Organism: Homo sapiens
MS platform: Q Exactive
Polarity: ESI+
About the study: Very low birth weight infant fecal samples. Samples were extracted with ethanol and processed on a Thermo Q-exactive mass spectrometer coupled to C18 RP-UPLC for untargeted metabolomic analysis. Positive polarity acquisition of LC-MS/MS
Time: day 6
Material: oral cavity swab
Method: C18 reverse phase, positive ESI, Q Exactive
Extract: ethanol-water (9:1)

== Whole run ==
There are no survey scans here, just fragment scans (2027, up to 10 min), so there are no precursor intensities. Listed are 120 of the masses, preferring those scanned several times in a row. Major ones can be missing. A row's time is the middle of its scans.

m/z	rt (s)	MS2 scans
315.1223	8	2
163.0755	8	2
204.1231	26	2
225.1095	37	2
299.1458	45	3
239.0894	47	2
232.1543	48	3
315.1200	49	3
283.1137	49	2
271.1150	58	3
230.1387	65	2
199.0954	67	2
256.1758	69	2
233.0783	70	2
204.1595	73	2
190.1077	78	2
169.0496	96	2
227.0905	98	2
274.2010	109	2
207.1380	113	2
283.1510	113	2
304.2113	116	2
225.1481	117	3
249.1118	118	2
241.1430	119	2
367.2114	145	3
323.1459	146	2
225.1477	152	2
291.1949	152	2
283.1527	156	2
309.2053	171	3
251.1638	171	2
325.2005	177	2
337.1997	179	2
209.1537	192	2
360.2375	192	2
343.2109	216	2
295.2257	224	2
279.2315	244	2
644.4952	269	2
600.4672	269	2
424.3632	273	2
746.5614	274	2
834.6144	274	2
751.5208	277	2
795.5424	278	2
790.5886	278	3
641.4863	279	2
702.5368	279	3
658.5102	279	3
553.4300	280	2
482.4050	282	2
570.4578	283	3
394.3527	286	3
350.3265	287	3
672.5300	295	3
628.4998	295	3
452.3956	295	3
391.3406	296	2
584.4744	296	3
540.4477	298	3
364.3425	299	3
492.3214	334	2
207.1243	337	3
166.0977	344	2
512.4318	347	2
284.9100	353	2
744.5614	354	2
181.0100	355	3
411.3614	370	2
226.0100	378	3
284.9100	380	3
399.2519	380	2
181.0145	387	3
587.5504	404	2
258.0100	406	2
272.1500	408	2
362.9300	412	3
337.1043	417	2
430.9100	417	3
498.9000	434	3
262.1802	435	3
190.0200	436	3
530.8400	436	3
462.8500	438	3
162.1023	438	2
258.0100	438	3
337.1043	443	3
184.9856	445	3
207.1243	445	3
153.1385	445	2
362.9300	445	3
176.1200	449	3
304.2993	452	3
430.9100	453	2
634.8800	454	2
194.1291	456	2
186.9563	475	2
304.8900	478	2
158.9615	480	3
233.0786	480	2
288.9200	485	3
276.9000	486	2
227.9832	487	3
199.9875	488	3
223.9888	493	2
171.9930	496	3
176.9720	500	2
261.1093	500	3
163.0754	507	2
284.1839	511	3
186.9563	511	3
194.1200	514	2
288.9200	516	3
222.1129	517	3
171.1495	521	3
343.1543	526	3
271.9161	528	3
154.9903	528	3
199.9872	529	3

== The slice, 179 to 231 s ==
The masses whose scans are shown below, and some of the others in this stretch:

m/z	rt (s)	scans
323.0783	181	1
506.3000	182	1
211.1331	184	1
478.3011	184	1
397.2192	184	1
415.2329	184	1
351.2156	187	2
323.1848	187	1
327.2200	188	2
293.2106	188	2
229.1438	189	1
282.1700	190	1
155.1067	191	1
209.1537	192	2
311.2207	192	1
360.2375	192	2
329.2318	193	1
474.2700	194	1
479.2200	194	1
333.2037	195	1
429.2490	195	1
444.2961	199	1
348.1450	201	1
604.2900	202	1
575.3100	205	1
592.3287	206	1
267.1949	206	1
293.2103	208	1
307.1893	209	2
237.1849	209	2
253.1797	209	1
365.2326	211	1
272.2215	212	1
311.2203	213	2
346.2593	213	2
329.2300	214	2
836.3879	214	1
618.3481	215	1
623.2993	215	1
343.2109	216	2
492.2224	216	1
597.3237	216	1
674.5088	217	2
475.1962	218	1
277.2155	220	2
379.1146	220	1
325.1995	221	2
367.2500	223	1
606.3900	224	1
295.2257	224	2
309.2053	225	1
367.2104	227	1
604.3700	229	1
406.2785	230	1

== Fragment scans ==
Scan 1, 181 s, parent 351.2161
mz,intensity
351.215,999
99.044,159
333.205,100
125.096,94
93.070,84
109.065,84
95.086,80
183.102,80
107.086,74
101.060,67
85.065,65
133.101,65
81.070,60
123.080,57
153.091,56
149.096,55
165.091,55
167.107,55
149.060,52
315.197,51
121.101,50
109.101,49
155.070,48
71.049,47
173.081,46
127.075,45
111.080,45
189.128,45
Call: Composition C20H31O5+; not identified further.
Fragment ions: 71.049 C4H7O+; 81.070 C6H9+; 85.065 C5H9O+; 93.070 C7H9+; 95.086 C7H11+; 99.044 C5H7O2+; 101.060 C5H9O2+; 107.086 C8H11+; 109.065 C7H9O+; 109.101 C8H13+; 111.080 C7H11O+; 121.101 C9H13+; 123.080 C8H11O+; 125.096 C8H13O+; 127.075 C7H11O2+; 133.101 C10H13+; 149.060 C9H9O2+; 149.096 C10H13O+; 153.091 C9H13O2+; 155.070 C8H11O3+; 165.091 C10H13O2+; 167.107 C10H15O2+; 173.081 C8H13O4+; 183.102 C10H15O3+; 189.128 C13H17O+; 315.197 C20H27O3+ (2 H2O lost); 333.205 C20H29O4+ (H2O lost); 351.215 C20H31O5+ precursor

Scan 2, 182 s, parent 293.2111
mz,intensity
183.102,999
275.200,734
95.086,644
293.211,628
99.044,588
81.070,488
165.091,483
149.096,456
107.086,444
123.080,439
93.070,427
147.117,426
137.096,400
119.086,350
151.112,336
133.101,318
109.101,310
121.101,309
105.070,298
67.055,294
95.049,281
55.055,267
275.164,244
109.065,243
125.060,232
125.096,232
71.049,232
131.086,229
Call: Composition C18H29O3+; not identified further.
Fragment ions: 55.055 C4H7+; 67.055 C5H7+; 71.049 C4H7O+; 81.070 C6H9+; 93.070 C7H9+; 95.049 C6H7O+; 95.086 C7H11+; 99.044 C5H7O2+; 105.070 C8H9+; 107.086 C8H11+; 109.065 C7H9O+; 109.101 C8H13+; 119.086 C9H11+; 121.101 C9H13+; 123.080 C8H11O+; 125.060 C7H9O2+; 125.096 C8H13O+; 131.086 C10H11+; 133.101 C10H13+; 137.096 C9H13O+; 147.117 C11H15+; 149.096 C10H13O+; 151.112 C10H15O+; 165.091 C10H13O2+; 183.102 C10H15O3+; 275.200 C18H27O2+ (H2O lost); 293.211 C18H29O3+ precursor

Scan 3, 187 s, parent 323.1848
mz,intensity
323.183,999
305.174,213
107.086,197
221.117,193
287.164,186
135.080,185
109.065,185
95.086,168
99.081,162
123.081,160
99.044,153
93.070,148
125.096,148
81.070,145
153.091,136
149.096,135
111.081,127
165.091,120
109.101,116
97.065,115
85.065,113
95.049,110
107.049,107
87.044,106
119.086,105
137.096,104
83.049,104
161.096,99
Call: Ion formula probably C18H27O5+.
Fragment ions: 81.070 C6H9+; 83.049 C5H7O+; 85.065 C5H9O+; 87.044 C4H7O2+; 93.070 C7H9+; 95.049 C6H7O+; 95.086 C7H11+; 97.065 C6H9O+; 99.044 C5H7O2+; 99.081 C6H11O+; 107.049 C7H7O+; 107.086 C8H11+; 109.065 C7H9O+; 109.101 C8H13+; 111.081 C7H11O+; 119.086 C9H11+; 123.081 C8H11O+; 125.096 C8H13O+; 135.080 C9H11O+; 137.096 C9H13O+; 149.096 C10H13O+; 153.091 C9H13O2+; 161.096 C11H13O+; 165.091 C10H13O2+; 221.117 C13H17O3+; 287.164 C18H23O3+ (2 H2O lost); 305.174 C18H25O4+ (H2O lost); 323.183 C18H27O5+ precursor

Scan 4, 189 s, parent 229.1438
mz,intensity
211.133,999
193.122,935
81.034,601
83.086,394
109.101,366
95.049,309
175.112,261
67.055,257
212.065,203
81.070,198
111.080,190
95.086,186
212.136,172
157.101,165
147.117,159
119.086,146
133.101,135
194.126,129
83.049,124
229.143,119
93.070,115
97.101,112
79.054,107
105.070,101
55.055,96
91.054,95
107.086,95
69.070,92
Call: Composition C12H21O4+; not identified further.
Fragment ions: 55.055 C4H7+; 67.055 C5H7+; 69.070 C5H9+; 79.054 C6H7+; 81.034 C5H5O+; 81.070 C6H9+; 83.049 C5H7O+; 83.086 C6H11+; 91.054 C7H7+; 93.070 C7H9+; 95.049 C6H7O+; 95.086 C7H11+; 97.101 C7H13+; 105.070 C8H9+; 107.086 C8H11+; 109.101 C8H13+; 111.080 C7H11O+; 119.086 C9H11+; 133.101 C10H13+; 147.117 C11H15+; 157.101 C12H13+; 175.112 C12H15O+ (3 H2O lost); 193.122 C12H17O2+ (2 H2O lost); 211.133 C12H19O3+ (H2O lost); 229.143 C12H21O4+ precursor

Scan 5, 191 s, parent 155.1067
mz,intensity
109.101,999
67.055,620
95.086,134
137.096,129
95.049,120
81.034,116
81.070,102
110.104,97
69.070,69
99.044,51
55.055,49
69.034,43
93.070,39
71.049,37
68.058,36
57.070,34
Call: Composition C9H15O2+; not identified further.
Fragment ions: 55.055 C4H7+; 67.055 C5H7+ (C4H8O2 lost); 69.034 C4H5O+ (C5H10O lost); 69.070 C5H9+ (C4H6O2 lost); 81.034 C5H5O+ (C4H10O lost); 81.070 C6H9+ (C3H6O2 lost); 95.049 C6H7O+ (C3H8O lost); 95.086 C7H11+ (C2H4O2 lost); 99.044 C5H7O2+ (C4H8 lost); 109.101 C8H13+ (CH2O2 lost); 137.096 C9H13O+ (H2O lost)

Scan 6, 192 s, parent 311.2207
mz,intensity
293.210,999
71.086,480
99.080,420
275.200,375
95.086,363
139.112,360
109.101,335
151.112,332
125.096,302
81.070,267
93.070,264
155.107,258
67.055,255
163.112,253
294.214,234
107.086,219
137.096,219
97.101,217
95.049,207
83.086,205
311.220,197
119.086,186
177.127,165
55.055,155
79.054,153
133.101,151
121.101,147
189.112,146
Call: Composition C18H31O4+; not identified further.
Fragment ions: 55.055 C4H7+; 67.055 C5H7+; 71.086 C5H11+; 79.054 C6H7+; 81.070 C6H9+; 83.086 C6H11+; 93.070 C7H9+; 95.049 C6H7O+; 95.086 C7H11+; 97.101 C7H13+; 99.080 C6H11O+; 107.086 C8H11+; 109.101 C8H13+; 119.086 C9H11+; 121.101 C9H13+; 125.096 C8H13O+; 133.101 C10H13+; 137.096 C9H13O+; 139.112 C9H15O+; 151.112 C10H15O+; 155.107 C9H15O2+; 163.112 C11H15O+; 177.127 C12H17O+; 189.112 C9H17O4+; 275.200 C18H27O2+ (2 H2O lost); 293.210 C18H29O3+ (H2O lost); 311.220 C18H31O4+ precursor

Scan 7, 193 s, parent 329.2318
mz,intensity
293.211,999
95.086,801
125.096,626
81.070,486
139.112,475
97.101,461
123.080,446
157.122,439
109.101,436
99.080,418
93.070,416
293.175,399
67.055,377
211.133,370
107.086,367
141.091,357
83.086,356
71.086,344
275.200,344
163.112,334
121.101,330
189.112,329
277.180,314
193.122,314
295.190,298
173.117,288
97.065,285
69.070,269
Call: Likely formula C18H32O5 ([M+H]+, ion C18H33O5+).
Fragment ions: 67.055 C5H7+; 69.070 C5H9+; 71.086 C5H11+; 81.070 C6H9+; 83.086 C6H11+; 93.070 C7H9+; 95.086 C7H11+; 97.065 C6H9O+; 97.101 C7H13+; 99.080 C6H11O+; 107.086 C8H11+; 109.101 C8H13+; 121.101 C9H13+; 123.080 C8H11O+; 125.096 C8H13O+; 139.112 C9H15O+; 141.091 C8H13O2+; 157.122 C9H17O2+; 163.112 C11H15O+; 173.117 C9H17O3+; 189.112 C9H17O4+; 211.133 C12H19O3+; 275.200 C18H27O2+ (3 H2O lost); 277.180 C17H25O3+; 293.211 C18H29O3+ (2 H2O lost); 295.190 C17H27O4+

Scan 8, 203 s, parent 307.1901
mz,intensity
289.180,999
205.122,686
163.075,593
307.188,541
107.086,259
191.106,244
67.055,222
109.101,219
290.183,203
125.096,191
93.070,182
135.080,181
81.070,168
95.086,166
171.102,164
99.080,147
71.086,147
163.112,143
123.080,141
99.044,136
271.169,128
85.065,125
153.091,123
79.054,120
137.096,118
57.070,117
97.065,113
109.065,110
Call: Composition C18H27O4+; not identified further.
Fragment ions: 57.070 C4H9+; 67.055 C5H7+; 71.086 C5H11+; 79.054 C6H7+; 81.070 C6H9+; 85.065 C5H9O+; 93.070 C7H9+; 95.086 C7H11+; 97.065 C6H9O+; 99.044 C5H7O2+; 99.080 C6H11O+; 107.086 C8H11+; 109.065 C7H9O+; 109.101 C8H13+; 123.080 C8H11O+; 125.096 C8H13O+; 135.080 C9H11O+; 137.096 C9H13O+; 153.091 C9H13O2+; 163.075 C10H11O2+; 163.112 C11H15O+; 171.102 C9H15O3+; 191.106 C12H15O2+; 205.122 C13H17O2+; 271.169 C18H23O2+ (2 H2O lost); 289.180 C18H25O3+ (H2O lost); 307.188 C18H27O4+ precursor

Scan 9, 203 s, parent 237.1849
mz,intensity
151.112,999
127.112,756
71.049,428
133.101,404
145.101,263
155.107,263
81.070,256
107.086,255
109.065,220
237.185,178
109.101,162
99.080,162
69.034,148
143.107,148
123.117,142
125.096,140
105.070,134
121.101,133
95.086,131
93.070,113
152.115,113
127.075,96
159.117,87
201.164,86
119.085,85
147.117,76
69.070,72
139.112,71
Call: Composition C15H25O2+; not identified further.
Fragment ions: 69.034 C4H5O+; 69.070 C5H9+; 71.049 C4H7O+; 81.070 C6H9+; 93.070 C7H9+; 95.086 C7H11+; 99.080 C6H11O+; 105.070 C8H9+; 107.086 C8H11+; 109.065 C7H9O+; 109.101 C8H13+; 119.085 C9H11+; 121.101 C9H13+; 123.117 C9H15+; 125.096 C8H13O+; 127.075 C7H11O2+; 127.112 C8H15O+; 133.101 C10H13+; 139.112 C9H15O+ (C6H10O lost); 143.107 C8H15O2+ (C7H10 lost); 147.117 C11H15+ (C4H10O2 lost); 151.112 C10H15O+ (C5H10O lost); 155.107 C9H15O2+ (C6H10 lost); 159.117 C12H15+; 201.164 C15H21+ (2 H2O lost); 237.185 C15H25O2+ precursor

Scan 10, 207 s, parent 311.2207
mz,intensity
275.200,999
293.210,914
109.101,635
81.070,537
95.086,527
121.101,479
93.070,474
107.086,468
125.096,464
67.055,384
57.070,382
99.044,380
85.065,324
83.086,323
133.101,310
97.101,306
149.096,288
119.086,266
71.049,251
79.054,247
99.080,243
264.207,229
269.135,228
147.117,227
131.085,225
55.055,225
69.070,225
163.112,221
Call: Composition C18H31O4+; not identified further.
Fragment ions: 55.055 C4H7+; 57.070 C4H9+; 67.055 C5H7+; 69.070 C5H9+; 71.049 C4H7O+; 79.054 C6H7+; 81.070 C6H9+; 83.086 C6H11+; 85.065 C5H9O+; 93.070 C7H9+; 95.086 C7H11+; 97.101 C7H13+; 99.044 C5H7O2+; 99.080 C6H11O+; 107.086 C8H11+; 109.101 C8H13+; 119.086 C9H11+; 121.101 C9H13+; 125.096 C8H13O+; 131.085 C10H11+; 133.101 C10H13+; 147.117 C11H15+; 149.096 C10H13O+; 163.112 C11H15O+; 264.207 C17H28O2+•; 275.200 C18H27O2+ (2 H2O lost); 293.210 C18H29O3+ (H2O lost)

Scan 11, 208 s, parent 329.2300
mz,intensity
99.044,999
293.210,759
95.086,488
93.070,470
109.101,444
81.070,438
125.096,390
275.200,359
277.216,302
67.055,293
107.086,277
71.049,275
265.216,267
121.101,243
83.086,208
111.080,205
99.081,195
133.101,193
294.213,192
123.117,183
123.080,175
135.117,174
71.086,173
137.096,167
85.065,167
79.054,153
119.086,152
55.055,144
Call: Likely formula C18H32O5 ([M+H]+, ion C18H33O5+).
Fragment ions: 55.055 C4H7+; 67.055 C5H7+; 71.049 C4H7O+; 71.086 C5H11+; 79.054 C6H7+; 81.070 C6H9+; 83.086 C6H11+; 85.065 C5H9O+; 93.070 C7H9+; 95.086 C7H11+; 99.044 C5H7O2+; 99.081 C6H11O+; 107.086 C8H11+; 109.101 C8H13+; 111.080 C7H11O+; 119.086 C9H11+; 121.101 C9H13+; 123.080 C8H11O+; 123.117 C9H15+; 125.096 C8H13O+; 133.101 C10H13+; 135.117 C10H15+; 137.096 C9H13O+; 265.216 C17H29O2+ (CH2O2 + H2O lost); 275.200 C18H27O2+ (3 H2O lost); 293.210 C18H29O3+ (2 H2O lost)

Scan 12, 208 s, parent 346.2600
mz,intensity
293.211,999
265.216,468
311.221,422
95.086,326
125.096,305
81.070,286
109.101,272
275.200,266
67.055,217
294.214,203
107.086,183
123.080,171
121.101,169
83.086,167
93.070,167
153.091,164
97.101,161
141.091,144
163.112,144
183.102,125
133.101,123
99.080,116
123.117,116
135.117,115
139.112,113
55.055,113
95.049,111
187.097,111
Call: Elutes with scan 11, and the two masses fit one molecule, C18H32O5, as [M+H]+ there and [M+NH4]+ here. That would make the ion C18H36NO5+.
Fragment ions: 55.055 C4H7+; 67.055 C5H7+; 81.070 C6H9+; 83.086 C6H11+; 93.070 C7H9+; 95.049 C6H7O+; 95.086 C7H11+; 97.101 C7H13+; 99.080 C6H11O+; 107.086 C8H11+; 109.101 C8H13+; 121.101 C9H13+; 123.080 C8H11O+; 123.117 C9H15+; 125.096 C8H13O+; 133.101 C10H13+; 135.117 C10H15+; 139.112 C9H15O+; 141.091 C8H13O2+; 153.091 C9H13O2+; 163.112 C11H15O+; 183.102 C10H15O3+; 187.097 C9H15O4+; 265.216 C17H29O2+; 275.200 C18H27O2+; 293.211 C18H29O3+ (2 H2O + NH3 lost); 311.221 C18H31O4+ (H2O + NH3 lost)

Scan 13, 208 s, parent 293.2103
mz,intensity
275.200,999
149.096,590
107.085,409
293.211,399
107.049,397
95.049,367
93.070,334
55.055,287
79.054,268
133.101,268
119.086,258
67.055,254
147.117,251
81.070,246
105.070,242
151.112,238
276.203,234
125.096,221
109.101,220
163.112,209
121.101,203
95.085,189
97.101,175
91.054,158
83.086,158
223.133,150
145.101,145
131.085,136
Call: Composition C18H29O3+; not identified further. Class: Fatty Acyls.
Fragment ions: 55.055 C4H7+; 67.055 C5H7+; 79.054 C6H7+; 81.070 C6H9+; 83.086 C6H11+; 91.054 C7H7+; 93.070 C7H9+; 95.049 C6H7O+; 95.085 C7H11+; 97.101 C7H13+; 105.070 C8H9+; 107.049 C7H7O+; 107.085 C8H11+; 109.101 C8H13+; 119.086 C9H11+; 121.101 C9H13+; 125.096 C8H13O+; 131.085 C10H11+; 133.101 C10H13+; 145.101 C11H13+; 147.117 C11H15+; 149.096 C10H13O+; 151.112 C10H15O+; 163.112 C11H15O+; 223.133 C13H19O3+ (C5H10 lost); 275.200 C18H27O2+ (H2O lost); 293.211 C18H29O3+ precursor

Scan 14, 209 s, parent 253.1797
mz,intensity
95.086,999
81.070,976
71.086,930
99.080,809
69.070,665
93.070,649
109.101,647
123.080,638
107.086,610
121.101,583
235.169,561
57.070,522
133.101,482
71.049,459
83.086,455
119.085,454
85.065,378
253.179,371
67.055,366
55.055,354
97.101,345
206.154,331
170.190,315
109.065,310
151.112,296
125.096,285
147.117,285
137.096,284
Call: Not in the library, but it fragments like FA 18:3;O offset by -42.0470 = -C3H6. Ion C15H25O3+, neutral C15H24O3. The formula is firmer than the structure.
Fragment ions: 55.055 C4H7+; 57.070 C4H9+; 67.055 C5H7+; 69.070 C5H9+; 71.049 C4H7O+; 71.086 C5H11+; 81.070 C6H9+; 83.086 C6H11+; 93.070 C7H9+; 95.086 C7H11+; 97.101 C7H13+; 99.080 C6H11O+; 107.086 C8H11+; 109.065 C7H9O+; 109.101 C8H13+; 119.085 C9H11+; 121.101 C9H13+; 123.080 C8H11O+; 125.096 C8H13O+; 133.101 C10H13+; 137.096 C9H13O+; 147.117 C11H15+; 151.112 C10H15O+; 235.169 C15H23O2+ (H2O lost); 253.179 C15H25O3+ precursor

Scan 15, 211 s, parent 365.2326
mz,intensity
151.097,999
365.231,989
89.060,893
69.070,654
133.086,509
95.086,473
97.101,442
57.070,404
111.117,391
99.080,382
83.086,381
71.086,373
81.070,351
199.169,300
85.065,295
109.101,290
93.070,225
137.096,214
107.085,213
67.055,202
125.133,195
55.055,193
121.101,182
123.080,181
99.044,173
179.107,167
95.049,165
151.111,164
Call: Composition C21H33O5+; not identified further.
Fragment ions: 55.055 C4H7+; 57.070 C4H9+; 67.055 C5H7+; 69.070 C5H9+; 71.086 C5H11+; 81.070 C6H9+; 83.086 C6H11+; 85.065 C5H9O+; 93.070 C7H9+; 95.049 C6H7O+; 95.086 C7H11+; 97.101 C7H13+; 99.044 C5H7O2+; 99.080 C6H11O+; 107.085 C8H11+; 109.101 C8H13+; 111.117 C8H15+; 121.101 C9H13+; 123.080 C8H11O+; 125.133 C9H17+; 137.096 C9H13O+; 151.097 C6H15O4+; 151.111 C10H15O+; 179.107 C11H15O2+; 199.169 C12H23O2+; 365.231 C21H33O5+ precursor

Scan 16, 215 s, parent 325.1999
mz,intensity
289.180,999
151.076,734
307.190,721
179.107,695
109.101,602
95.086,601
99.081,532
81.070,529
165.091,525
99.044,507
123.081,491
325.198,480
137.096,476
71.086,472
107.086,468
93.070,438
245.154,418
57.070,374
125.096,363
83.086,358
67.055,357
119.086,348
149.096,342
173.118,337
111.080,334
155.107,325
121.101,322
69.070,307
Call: Ion formula probably C18H29O5+.
Fragment ions: 57.070 C4H9+; 67.055 C5H7+; 69.070 C5H9+; 71.086 C5H11+; 81.070 C6H9+; 83.086 C6H11+; 93.070 C7H9+; 95.086 C7H11+; 99.044 C5H7O2+; 99.081 C6H11O+; 107.086 C8H11+; 109.101 C8H13+; 111.080 C7H11O+; 119.086 C9H11+; 121.101 C9H13+; 123.081 C8H11O+; 125.096 C8H13O+; 137.096 C9H13O+; 149.096 C10H13O+; 151.076 C9H11O2+; 155.107 C9H15O2+; 165.091 C10H13O2+; 173.118 C9H17O3+; 179.107 C11H15O2+; 245.154 C16H21O2+; 289.180 C18H25O3+ (2 H2O lost); 307.190 C18H27O4+ (H2O lost); 325.198 C18H29O5+ precursor

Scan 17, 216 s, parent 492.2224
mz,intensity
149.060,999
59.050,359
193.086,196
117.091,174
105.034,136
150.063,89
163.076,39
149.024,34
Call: Likely formula C25H30O9 ([M+NH4]+, ion C25H34NO9+). Class: Benzene and substituted derivatives.
Fragment ions: 59.050 C3H7O+; 105.034 C7H5O+; 117.091 C6H13O2+; 149.060 C9H9O2+; 193.086 C11H13O3+

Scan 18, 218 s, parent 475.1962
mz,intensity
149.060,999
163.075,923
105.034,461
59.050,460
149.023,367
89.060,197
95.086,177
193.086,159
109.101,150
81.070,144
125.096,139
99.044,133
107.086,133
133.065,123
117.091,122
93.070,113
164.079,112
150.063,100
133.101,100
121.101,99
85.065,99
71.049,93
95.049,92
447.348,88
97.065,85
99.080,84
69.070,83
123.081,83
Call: Comes out with scan 17, and together they fit one molecule, C25H30O9, as [M+NH4]+ there and [M+H]+ here. Tentatively O=C(OCCOCCOCCOCCOCCOC(=O)c1ccccc1)C(=O)c1ccccc1 or a related isomer (C25H30O9, [M+H]+).
Fragment ions: 59.050 C3H7O+; 69.070 C5H9+; 71.049 C4H7O+; 81.070 C6H9+; 85.065 C5H9O+; 89.060 C4H9O2+; 93.070 C7H9+; 95.049 C6H7O+; 95.086 C7H11+; 97.065 C6H9O+; 99.044 C5H7O2+; 99.080 C6H11O+; 105.034 C7H5O+; 107.086 C8H11+; 109.101 C8H13+; 117.091 C6H13O2+; 121.101 C9H13+; 123.081 C8H11O+; 125.096 C8H13O+; 133.065 C9H9O+; 133.101 C10H13+; 149.023 C8H5O3+; 149.060 C9H9O2+; 163.075 C10H11O2+; 193.086 C11H13O3+
Candidates for C25H30O9 [M+H]+, with the chance of each: 0.16 O=C(OCCOCCOCCOCCOCCOC(=O)c1ccccc1)C(=O)c1ccccc1; 0.84 not listed

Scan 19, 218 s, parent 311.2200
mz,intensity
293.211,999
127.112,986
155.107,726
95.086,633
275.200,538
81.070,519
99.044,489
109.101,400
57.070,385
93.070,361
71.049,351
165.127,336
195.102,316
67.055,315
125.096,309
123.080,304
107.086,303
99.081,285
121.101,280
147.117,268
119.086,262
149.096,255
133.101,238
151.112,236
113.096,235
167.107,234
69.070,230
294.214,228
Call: Elutes with scan 11, and together they fit one molecule, C18H32O5, as [M+H]+ there and [M+H-H2O]+ here. So this ion is probably C18H31O4+.
Fragment ions: 57.070 C4H9+; 67.055 C5H7+; 69.070 C5H9+; 71.049 C4H7O+; 81.070 C6H9+; 93.070 C7H9+; 95.086 C7H11+; 99.044 C5H7O2+; 99.081 C6H11O+; 107.086 C8H11+; 109.101 C8H13+; 113.096 C7H13O+; 119.086 C9H11+; 121.101 C9H13+; 123.080 C8H11O+; 125.096 C8H13O+; 127.112 C8H15O+; 133.101 C10H13+; 147.117 C11H15+; 149.096 C10H13O+; 151.112 C10H15O+; 155.107 C9H15O2+; 165.127 C11H17O+; 167.107 C10H15O2+; 195.102 C11H15O3+; 275.200 C18H27O2+ (2 H2O lost); 293.211 C18H29O3+ (H2O lost)

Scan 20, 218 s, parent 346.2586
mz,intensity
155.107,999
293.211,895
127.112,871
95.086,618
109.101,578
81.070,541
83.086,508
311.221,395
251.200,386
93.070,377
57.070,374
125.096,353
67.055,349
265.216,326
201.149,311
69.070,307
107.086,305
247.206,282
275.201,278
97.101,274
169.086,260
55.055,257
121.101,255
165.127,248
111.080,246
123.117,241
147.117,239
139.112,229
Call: Appears at about the same time as scan 11, and together they fit one molecule, C18H32O5, as [M+H]+ there and [M+NH4]+ here. The ion is then C18H36NO5+.
Fragment ions: 55.055 C4H7+; 57.070 C4H9+; 67.055 C5H7+; 69.070 C5H9+; 81.070 C6H9+; 83.086 C6H11+; 93.070 C7H9+; 95.086 C7H11+; 97.101 C7H13+; 107.086 C8H11+; 109.101 C8H13+; 111.080 C7H11O+; 121.101 C9H13+; 123.117 C9H15+; 125.096 C8H13O+; 127.112 C8H15O+; 139.112 C9H15O+; 147.117 C11H15+; 155.107 C9H15O2+; 165.127 C11H17O+; 169.086 C9H13O3+; 201.149 C11H21O3+; 247.206 C17H27O+; 251.200 C16H27O2+; 265.216 C17H29O2+; 275.201 C18H27O2+; 293.211 C18H29O3+ (2 H2O + NH3 lost); 311.221 C18H31O4+ (H2O + NH3 lost)

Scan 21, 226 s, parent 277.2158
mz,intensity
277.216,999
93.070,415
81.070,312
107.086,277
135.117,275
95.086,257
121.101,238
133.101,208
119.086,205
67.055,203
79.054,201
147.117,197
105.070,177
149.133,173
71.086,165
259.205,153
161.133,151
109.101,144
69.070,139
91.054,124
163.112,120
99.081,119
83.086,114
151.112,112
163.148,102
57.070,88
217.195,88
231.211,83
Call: Composition C18H29O2+; not identified further.
Fragment ions: 57.070 C4H9+; 67.055 C5H7+; 69.070 C5H9+; 71.086 C5H11+; 79.054 C6H7+; 81.070 C6H9+; 83.086 C6H11+; 91.054 C7H7+; 93.070 C7H9+; 95.086 C7H11+; 99.081 C6H11O+; 105.070 C8H9+; 107.086 C8H11+; 109.101 C8H13+; 119.086 C9H11+; 121.101 C9H13+; 133.101 C10H13+; 135.117 C10H15+; 147.117 C11H15+; 149.133 C11H17+; 151.112 C10H15O+; 161.133 C12H17+; 163.112 C11H15O+; 163.148 C12H19+; 217.195 C16H25+ (C2H4O2 lost); 231.211 C17H27+ (CH2O2 lost); 259.205 C18H27O+ (H2O lost); 277.216 C18H29O2+ precursor

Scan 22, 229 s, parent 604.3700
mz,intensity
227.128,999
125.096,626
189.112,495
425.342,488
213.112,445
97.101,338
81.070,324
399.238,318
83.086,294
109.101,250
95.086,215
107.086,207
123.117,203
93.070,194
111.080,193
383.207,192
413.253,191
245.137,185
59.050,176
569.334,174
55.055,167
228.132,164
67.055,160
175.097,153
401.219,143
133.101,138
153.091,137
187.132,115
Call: Likely formula C30H50O11 ([M+NH4]+, ion C30H54NO11+). Class: Glycerolipids.
Fragment ions: 55.055 C4H7+; 59.050 C3H7O+; 67.055 C5H7+; 81.070 C6H9+; 83.086 C6H11+; 93.070 C7H9+; 95.086 C7H11+; 97.101 C7H13+; 107.086 C8H11+; 109.101 C8H13+; 111.080 C7H11O+; 123.117 C9H15+; 125.096 C8H13O+; 133.101 C10H13+; 153.091 C9H13O2+; 175.097 C8H15O4+; 187.132 C10H19O3+; 189.112 C9H17O4+; 213.112 C11H17O4+; 227.128 C12H19O4+; 245.137 C12H21O5+; 383.207 C20H31O7+; 399.238 C21H35O7+; 401.219 C20H33O8+; 413.253 C22H37O7+; 425.342 C29H45O2+; 569.334 C30H49O10+ (H2O + NH3 lost)

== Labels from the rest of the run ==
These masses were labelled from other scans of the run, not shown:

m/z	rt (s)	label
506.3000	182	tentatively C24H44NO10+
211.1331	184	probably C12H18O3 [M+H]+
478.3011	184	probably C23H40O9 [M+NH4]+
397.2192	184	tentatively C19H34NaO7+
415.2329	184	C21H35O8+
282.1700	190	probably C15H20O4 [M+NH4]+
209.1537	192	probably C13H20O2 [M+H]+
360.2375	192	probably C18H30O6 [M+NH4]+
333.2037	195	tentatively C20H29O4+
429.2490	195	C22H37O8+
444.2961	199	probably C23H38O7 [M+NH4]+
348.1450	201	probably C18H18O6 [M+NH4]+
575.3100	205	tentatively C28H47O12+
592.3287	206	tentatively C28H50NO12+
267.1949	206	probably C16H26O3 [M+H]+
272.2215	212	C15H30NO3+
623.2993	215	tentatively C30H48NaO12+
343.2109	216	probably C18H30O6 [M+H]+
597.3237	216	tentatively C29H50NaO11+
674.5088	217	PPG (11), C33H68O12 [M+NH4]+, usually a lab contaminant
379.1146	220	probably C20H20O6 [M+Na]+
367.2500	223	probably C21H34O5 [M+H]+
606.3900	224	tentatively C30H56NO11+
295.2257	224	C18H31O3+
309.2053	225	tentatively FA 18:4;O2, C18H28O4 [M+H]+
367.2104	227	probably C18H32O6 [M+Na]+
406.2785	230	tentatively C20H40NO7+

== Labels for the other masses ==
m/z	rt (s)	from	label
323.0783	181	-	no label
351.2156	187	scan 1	C20H31O5+
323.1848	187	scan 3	tentatively C18H27O5+
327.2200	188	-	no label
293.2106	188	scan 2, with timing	probably [M+H-2H2O]+ of the molecule that gives 329.2318 (C18H32O5)
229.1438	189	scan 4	C12H21O4+
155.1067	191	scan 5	C9H15O2+
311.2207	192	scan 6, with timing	probably [M+H-H2O]+ of the molecule that gives 329.2318 (C18H32O5)
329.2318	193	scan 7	probably C18H32O5 [M+H]+
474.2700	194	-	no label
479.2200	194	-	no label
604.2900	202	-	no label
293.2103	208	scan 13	C18H29O3+
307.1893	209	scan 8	C18H27O4+
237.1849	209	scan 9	C15H25O2+
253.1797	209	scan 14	C15H25O3+
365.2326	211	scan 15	C21H33O5+
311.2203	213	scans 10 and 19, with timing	probably [M+H-H2O]+ of the molecule that gives 329.2300 (C18H32O5)
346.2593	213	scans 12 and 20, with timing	probably [M+NH4]+ of the molecule that gives 329.2300 (C18H32O5)
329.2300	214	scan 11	probably C18H32O5 [M+H]+
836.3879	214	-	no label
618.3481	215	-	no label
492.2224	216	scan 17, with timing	probably [M+NH4]+ of the molecule that gives 475.1962 (C25H30O9), usually a lab contaminant
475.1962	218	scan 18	tentatively O=C(OCCOCCOCCOCCOCCOC(=O)c1ccccc1)C(=O)c1ccccc1 or an isomer, C25H30O9 [M+H]+, usually a lab contaminant
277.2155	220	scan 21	C18H29O2+
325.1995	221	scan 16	tentatively C18H29O5+
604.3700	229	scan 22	probably C30H50O11 [M+NH4]+

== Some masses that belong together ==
- At 193 s, 3 masses probably come from one molecule, C18H32O5: 329.2318 [M+H]+, 311.2207 [M+H-H2O]+ and 293.2106 [M+H-2H2O]+.
- At 214 s, 3 masses probably come from one molecule, C18H32O5: 329.2300 [M+H]+, 346.2593 [M+NH4]+ and 311.2203 [M+H-H2O]+.
- At 218 s, 2 masses probably come from one molecule, tentatively O=C(OCCOCCOCCOCCOCCOC(=O)c1ccccc1)C(=O)c1ccccc1 or an isomer (C25H30O9), usually a lab contaminant: 475.1962 [M+H]+ and 492.2224 [M+NH4]+.